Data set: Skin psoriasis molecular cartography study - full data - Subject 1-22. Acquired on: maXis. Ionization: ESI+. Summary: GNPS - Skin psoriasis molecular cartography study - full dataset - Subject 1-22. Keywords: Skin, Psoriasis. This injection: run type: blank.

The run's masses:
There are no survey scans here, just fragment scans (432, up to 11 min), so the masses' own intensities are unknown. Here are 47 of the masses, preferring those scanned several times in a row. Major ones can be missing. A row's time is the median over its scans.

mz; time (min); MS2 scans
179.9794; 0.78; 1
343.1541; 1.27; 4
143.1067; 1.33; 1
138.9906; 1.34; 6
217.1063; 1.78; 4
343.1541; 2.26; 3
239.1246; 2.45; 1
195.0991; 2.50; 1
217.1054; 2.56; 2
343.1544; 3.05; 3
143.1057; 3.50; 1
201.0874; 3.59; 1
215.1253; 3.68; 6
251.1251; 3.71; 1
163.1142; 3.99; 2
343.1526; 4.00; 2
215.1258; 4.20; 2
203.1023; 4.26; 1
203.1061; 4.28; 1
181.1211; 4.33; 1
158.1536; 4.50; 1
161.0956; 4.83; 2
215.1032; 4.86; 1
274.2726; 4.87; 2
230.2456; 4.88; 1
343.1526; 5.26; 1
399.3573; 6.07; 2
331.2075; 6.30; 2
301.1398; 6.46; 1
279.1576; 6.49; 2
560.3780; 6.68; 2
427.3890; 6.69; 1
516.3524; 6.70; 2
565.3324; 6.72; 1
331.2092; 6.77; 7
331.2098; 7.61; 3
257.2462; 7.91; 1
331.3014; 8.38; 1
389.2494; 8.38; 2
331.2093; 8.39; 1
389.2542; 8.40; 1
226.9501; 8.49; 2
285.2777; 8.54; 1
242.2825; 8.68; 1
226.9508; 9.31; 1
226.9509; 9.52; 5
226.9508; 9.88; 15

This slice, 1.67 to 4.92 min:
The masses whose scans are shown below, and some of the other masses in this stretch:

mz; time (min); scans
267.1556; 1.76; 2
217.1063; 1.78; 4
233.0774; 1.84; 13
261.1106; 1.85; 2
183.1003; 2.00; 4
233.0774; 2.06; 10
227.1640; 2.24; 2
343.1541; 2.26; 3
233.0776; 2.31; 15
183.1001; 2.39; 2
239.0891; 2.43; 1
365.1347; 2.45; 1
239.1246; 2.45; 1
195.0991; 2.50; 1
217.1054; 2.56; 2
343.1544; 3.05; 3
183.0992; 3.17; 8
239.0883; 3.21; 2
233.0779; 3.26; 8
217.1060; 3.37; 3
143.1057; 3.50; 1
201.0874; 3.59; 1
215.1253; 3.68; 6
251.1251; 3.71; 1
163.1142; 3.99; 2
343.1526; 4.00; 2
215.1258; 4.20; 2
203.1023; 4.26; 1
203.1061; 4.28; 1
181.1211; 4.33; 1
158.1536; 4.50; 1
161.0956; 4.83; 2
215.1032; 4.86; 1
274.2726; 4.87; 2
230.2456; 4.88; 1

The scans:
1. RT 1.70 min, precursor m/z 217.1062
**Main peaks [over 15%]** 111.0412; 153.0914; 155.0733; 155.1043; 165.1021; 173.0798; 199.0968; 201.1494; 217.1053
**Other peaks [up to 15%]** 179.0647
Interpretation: Best ion formula, uncertain: C10H17O5+. Another ion of the same compound would help confirm this.

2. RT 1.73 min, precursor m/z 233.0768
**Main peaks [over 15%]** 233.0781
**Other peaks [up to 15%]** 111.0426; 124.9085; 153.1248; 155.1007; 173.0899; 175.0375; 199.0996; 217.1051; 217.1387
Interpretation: Best ion formula, uncertain: C11H14NaO4+. Another ion of the same compound would help confirm this.

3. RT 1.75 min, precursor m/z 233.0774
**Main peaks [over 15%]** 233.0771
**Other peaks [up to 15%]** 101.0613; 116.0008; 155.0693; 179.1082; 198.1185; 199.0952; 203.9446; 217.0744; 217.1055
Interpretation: Best ion formula, uncertain: C11H14NaO4+. Another ion of the same compound would help confirm this.

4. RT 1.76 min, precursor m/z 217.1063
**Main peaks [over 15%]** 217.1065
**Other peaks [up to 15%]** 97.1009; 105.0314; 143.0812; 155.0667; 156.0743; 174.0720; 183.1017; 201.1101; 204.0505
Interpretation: Best ion formula, uncertain: C10H17O5+. Another ion of the same compound would help confirm this.

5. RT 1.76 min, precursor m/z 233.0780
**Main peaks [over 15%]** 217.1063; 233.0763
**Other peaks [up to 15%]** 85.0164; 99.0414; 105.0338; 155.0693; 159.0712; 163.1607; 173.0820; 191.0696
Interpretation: Best ion formula, uncertain: C11H14NaO4+.

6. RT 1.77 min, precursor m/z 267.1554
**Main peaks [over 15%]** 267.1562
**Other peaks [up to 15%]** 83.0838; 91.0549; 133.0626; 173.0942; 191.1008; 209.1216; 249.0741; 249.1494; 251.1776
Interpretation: Best ion formula, uncertain: C13H24NaO4+. This spectrum alone may not be enough to confirm it.

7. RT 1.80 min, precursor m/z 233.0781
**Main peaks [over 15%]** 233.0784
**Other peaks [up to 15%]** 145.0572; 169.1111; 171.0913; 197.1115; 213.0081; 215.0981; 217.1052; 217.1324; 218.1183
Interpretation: Best ion formula, uncertain: C11H14NaO4+. Another ion of the same compound would help confirm this.

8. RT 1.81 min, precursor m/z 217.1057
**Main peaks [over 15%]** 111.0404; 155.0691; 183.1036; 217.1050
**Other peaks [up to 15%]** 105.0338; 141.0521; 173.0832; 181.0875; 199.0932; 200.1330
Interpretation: Best ion formula, uncertain: C10H17O5+. Another ion of the same compound would help confirm this.

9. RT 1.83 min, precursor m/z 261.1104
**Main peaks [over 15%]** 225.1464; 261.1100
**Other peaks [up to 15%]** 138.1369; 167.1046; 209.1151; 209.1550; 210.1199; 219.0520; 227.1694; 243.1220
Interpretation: Best ion formula, uncertain: C13H18NaO4+. Another ion of the same compound would help confirm this.

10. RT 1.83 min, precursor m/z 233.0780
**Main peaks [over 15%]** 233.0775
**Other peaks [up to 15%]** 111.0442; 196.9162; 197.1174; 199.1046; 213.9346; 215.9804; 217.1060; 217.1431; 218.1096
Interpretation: Best ion formula, uncertain: C11H14NaO4+. Another ion of the same compound would help confirm this.

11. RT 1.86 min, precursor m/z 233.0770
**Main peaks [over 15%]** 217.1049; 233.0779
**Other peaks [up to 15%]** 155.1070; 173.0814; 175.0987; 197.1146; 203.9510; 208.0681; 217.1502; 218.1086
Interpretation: Best ion formula, uncertain: C11H14NaO4+. Another ion of the same compound would help confirm this.

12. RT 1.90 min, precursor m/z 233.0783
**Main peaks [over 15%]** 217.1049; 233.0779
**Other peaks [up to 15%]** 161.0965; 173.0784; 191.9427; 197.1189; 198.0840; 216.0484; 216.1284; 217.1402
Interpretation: Best ion formula, uncertain: C11H14NaO4+. Another ion of the same compound would help confirm this.

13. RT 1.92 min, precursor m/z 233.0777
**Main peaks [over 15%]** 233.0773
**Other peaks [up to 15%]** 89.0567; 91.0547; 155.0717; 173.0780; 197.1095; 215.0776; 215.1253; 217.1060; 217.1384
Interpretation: Best ion formula, uncertain: C11H14NaO4+. Another ion of the same compound would help confirm this.

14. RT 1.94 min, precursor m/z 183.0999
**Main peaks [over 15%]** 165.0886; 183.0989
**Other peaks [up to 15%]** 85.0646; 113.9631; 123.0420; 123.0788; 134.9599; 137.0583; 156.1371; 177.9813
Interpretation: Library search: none. Formula: undetermined. Precursor loses H2O to 165.0886, C2H6O to 137.0583, C2H4O2 to 123.0788.

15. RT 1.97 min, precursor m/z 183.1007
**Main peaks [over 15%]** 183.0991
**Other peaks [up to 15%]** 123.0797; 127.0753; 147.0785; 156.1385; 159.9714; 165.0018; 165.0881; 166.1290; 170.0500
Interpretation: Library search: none. Formula: undetermined. Precursor loses 2 H2O to 147.0785, C2H4O2 to 123.0797.

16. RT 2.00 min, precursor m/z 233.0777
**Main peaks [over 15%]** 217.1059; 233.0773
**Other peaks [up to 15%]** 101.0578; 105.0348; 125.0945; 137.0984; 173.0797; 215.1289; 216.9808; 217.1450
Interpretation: Best ion formula, uncertain: C11H14NaO4+. Another ion of the same compound would help confirm this.

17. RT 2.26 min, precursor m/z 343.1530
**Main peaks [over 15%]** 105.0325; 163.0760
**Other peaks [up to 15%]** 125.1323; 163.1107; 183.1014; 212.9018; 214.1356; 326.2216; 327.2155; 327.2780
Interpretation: [M+H]+ of C20H22O5; best candidate, uncertain: Di(propylene glycol) dibenzoate, CC(COCC(C)OC(=O)c1ccccc1)OC(=O)c1ccccc1.
Fragment ions: 183.1014: C10H15O3+ | 163.1107: C11H15O+ | 163.0760: C10H11O2+ | 125.1323: C9H17+ | 105.0325: C7H5O+
Chance of each structure for C20H22O5 [M+H]+: Di(propylene glycol) dibenzoate, CC(COCC(C)OC(=O)c1ccccc1)OC(=O)c1ccccc1, p=0.54 | 2-(2-benzoyloxypropoxy)propyl benzoate, CC(COC(=O)c1ccccc1)OCC(C)OC(=O)c1ccccc1, p=0.08 | 3-(3-benzoyloxypropoxy)propyl benzoate, O=C(OCCCOCCCOC(=O)c1ccccc1)c1ccccc1, p=0.06 | none of these, p=0.32

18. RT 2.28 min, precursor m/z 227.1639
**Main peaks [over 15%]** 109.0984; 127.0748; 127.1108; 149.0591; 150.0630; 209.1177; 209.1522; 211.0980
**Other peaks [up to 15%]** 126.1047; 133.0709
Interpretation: Likely formula C13H22O3 ([M+H]+, ion C13H23O3+). Some main peaks are unassigned, so the spectrum may be mixed.

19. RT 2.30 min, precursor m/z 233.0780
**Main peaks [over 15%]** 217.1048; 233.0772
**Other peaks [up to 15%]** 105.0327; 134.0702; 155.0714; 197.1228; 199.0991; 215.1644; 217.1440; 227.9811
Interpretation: Best ion formula, uncertain: C11H14NaO4+. Another ion of the same compound would help confirm this.

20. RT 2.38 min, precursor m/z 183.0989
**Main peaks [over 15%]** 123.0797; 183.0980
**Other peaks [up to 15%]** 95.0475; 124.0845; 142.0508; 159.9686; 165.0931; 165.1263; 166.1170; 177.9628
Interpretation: Best ion formula, uncertain: C6H11N6O+.

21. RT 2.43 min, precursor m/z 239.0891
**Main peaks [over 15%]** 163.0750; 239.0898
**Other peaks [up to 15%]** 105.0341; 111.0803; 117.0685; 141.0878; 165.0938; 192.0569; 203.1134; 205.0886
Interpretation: Best ion formula, uncertain: C10H16NaO5+. Another ion of the same compound would help confirm this.
Fragment ions: 239.0898: precursor | 163.0750: C10H11O2+ | 141.0878: C6H14NaO2+ (loss of C4H2O3) | 111.0803: C7H11O+ | 105.0341: C7H5O+

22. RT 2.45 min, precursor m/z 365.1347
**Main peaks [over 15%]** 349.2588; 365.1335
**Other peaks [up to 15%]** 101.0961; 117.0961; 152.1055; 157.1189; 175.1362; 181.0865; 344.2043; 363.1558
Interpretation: Best ion formula, uncertain: C20H22NaO5+. Another ion of the same compound would help confirm this.

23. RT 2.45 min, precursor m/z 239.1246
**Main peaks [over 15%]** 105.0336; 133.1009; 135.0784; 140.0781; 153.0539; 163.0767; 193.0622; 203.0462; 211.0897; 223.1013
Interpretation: Best ion formula, uncertain: C11H20NaO4+.

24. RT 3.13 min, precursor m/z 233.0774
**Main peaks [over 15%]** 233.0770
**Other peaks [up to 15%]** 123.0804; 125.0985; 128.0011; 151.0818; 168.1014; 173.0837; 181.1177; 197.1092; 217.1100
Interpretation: Best ion formula, uncertain: C11H14NaO4+. A better scan would help confirm this.

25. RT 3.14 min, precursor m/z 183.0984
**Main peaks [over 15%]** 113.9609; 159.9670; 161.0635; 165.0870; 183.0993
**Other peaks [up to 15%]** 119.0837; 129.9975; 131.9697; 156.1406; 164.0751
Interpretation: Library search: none. Formula: undetermined. Precursor loses H2O to 165.0870.

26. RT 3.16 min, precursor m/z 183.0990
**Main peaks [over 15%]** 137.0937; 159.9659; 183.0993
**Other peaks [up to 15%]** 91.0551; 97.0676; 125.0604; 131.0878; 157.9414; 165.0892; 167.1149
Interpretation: Best ion formula, uncertain: C6H11N6O+. This spectrum alone may not be enough to confirm it.

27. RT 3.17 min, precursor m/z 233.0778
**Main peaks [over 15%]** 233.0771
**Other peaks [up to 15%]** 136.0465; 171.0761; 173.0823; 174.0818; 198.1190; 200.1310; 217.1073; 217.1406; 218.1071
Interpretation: Best ion formula, uncertain: C11H14NaO4+. A better scan would help confirm this.

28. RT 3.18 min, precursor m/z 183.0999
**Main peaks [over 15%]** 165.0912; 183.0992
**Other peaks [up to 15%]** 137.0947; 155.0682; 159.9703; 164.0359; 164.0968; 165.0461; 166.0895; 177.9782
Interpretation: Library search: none. Formula: undetermined. Precursor loses C2H4 to 155.0682, CH2O2 to 137.0947.

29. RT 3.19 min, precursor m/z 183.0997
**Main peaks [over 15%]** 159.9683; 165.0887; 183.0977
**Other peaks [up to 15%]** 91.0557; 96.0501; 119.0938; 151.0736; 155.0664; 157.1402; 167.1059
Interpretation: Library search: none. Formula: undetermined. Precursor loses H2O to 165.0887, CH4O to 151.0736.

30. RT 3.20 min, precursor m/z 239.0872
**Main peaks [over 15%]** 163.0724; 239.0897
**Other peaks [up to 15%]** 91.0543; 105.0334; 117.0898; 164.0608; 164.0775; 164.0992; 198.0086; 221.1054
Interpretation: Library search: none. Tentative formulas, best first: C7H15N2O7+ 0.10.

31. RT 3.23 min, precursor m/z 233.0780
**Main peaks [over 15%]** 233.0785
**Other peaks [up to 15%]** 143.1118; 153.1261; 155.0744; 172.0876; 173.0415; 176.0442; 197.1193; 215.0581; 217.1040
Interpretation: Best ion formula, uncertain: C11H14NaO4+. A better scan would help confirm this.

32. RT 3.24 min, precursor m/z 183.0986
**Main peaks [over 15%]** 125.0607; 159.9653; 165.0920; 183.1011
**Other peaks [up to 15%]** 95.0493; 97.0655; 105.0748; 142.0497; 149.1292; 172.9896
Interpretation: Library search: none. Formula: undetermined.

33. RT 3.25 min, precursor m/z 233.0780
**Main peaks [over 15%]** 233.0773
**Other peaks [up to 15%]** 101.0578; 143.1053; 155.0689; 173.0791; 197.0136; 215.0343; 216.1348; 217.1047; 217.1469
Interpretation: Best ion formula, uncertain: C11H14NaO4+. A better scan would help confirm this.

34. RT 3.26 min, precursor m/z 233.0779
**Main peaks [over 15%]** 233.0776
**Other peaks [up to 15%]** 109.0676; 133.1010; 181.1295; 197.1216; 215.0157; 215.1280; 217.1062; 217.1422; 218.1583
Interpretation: Best ion formula, uncertain: C11H14NaO4+. A better scan would help confirm this.

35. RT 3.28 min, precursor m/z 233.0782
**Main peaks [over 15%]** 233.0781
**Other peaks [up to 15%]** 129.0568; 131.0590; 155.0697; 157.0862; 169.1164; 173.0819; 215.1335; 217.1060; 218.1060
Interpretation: Best ion formula, uncertain: C11H14NaO4+. A better scan would help confirm this.

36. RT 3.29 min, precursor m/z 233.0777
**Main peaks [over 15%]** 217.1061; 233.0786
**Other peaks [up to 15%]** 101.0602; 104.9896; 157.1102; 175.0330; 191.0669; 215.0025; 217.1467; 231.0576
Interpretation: Best ion formula, uncertain: C11H14NaO4+. A better scan would help confirm this.

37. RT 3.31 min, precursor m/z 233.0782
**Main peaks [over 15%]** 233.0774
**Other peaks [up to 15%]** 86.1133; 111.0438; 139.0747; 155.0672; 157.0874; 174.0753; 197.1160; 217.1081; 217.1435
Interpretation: Best ion formula, uncertain: C11H14NaO4+. A better scan would help confirm this.

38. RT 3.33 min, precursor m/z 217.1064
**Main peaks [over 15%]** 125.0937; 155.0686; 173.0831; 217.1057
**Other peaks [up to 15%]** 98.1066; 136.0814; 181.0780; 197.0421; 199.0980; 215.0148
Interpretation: Best ion formula, uncertain: C10H17O5+. Another ion of the same compound would help confirm this.

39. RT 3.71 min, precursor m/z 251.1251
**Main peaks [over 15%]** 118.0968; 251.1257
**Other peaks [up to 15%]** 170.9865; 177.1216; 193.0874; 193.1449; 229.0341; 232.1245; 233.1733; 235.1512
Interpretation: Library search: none. Formula: undetermined. Low-mass fragments fit 118.0968 C4H12N3O+.

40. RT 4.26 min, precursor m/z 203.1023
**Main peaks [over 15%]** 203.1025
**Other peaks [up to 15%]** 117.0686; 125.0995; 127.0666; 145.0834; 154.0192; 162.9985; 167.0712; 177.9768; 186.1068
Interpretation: Best ion formula, uncertain: C11H16NaO2+. Another ion of the same compound would help confirm this.

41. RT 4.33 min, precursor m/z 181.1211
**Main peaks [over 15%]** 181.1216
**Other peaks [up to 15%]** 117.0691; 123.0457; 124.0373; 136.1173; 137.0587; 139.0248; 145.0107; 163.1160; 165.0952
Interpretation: The ion is C11H17O2+. A better scan would help confirm this.

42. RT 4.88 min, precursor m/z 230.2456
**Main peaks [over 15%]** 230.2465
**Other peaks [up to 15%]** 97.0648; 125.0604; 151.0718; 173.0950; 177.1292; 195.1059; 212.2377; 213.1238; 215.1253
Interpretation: Best ion formula, uncertain: C14H32NO+. A better scan would help confirm this.

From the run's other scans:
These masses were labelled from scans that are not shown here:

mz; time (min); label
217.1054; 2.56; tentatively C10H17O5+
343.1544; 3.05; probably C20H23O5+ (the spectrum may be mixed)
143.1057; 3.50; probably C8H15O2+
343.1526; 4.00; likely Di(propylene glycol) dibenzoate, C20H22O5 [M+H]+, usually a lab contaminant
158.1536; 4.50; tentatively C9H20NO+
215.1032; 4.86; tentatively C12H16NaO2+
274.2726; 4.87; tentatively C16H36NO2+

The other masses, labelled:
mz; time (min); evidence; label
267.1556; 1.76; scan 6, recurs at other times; tentatively C13H24NaO4+ (perhaps background, or a peak's tail)
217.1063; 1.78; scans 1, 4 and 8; tentatively C10H17O5+
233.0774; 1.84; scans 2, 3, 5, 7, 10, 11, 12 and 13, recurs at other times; tentatively C11H14NaO4+ (perhaps background, or a peak's tail)
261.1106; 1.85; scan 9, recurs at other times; tentatively C13H18NaO4+ (perhaps background, or a peak's tail)
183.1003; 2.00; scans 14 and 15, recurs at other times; not assigned (perhaps background, or a peak's tail)
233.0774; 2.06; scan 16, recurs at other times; tentatively C11H14NaO4+ (perhaps background, or a peak's tail)
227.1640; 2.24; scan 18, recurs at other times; probably C13H22O3 [M+H]+ (the spectrum may be mixed) (perhaps background, or a peak's tail)
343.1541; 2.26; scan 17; tentatively Di(propylene glycol) dibenzoate, C20H22O5 [M+H]+, usually a lab contaminant
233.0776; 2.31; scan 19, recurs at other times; tentatively C11H14NaO4+ (perhaps background, or a peak's tail)
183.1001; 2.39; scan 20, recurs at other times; tentatively C6H11N6O+ (perhaps background, or a peak's tail)
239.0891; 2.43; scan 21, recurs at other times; tentatively C10H16NaO5+ (perhaps background, or a peak's tail)
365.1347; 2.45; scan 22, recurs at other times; tentatively C20H22NaO5+ (perhaps background, or a peak's tail)
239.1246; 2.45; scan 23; tentatively C11H20NaO4+
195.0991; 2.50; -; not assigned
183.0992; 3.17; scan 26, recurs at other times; tentatively C6H11N6O+ (perhaps background, or a peak's tail)
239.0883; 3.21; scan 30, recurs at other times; not assigned (perhaps background, or a peak's tail)
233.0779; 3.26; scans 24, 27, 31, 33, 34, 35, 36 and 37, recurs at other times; tentatively C11H14NaO4+ (perhaps background, or a peak's tail)
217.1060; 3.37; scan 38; tentatively C10H17O5+
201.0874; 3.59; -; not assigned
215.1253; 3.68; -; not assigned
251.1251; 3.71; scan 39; not assigned
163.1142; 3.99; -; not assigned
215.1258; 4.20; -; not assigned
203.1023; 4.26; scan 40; tentatively C11H16NaO2+
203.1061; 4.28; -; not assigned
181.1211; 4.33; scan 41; probably C11H17O2+
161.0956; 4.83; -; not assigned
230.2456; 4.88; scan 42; tentatively C14H32NO+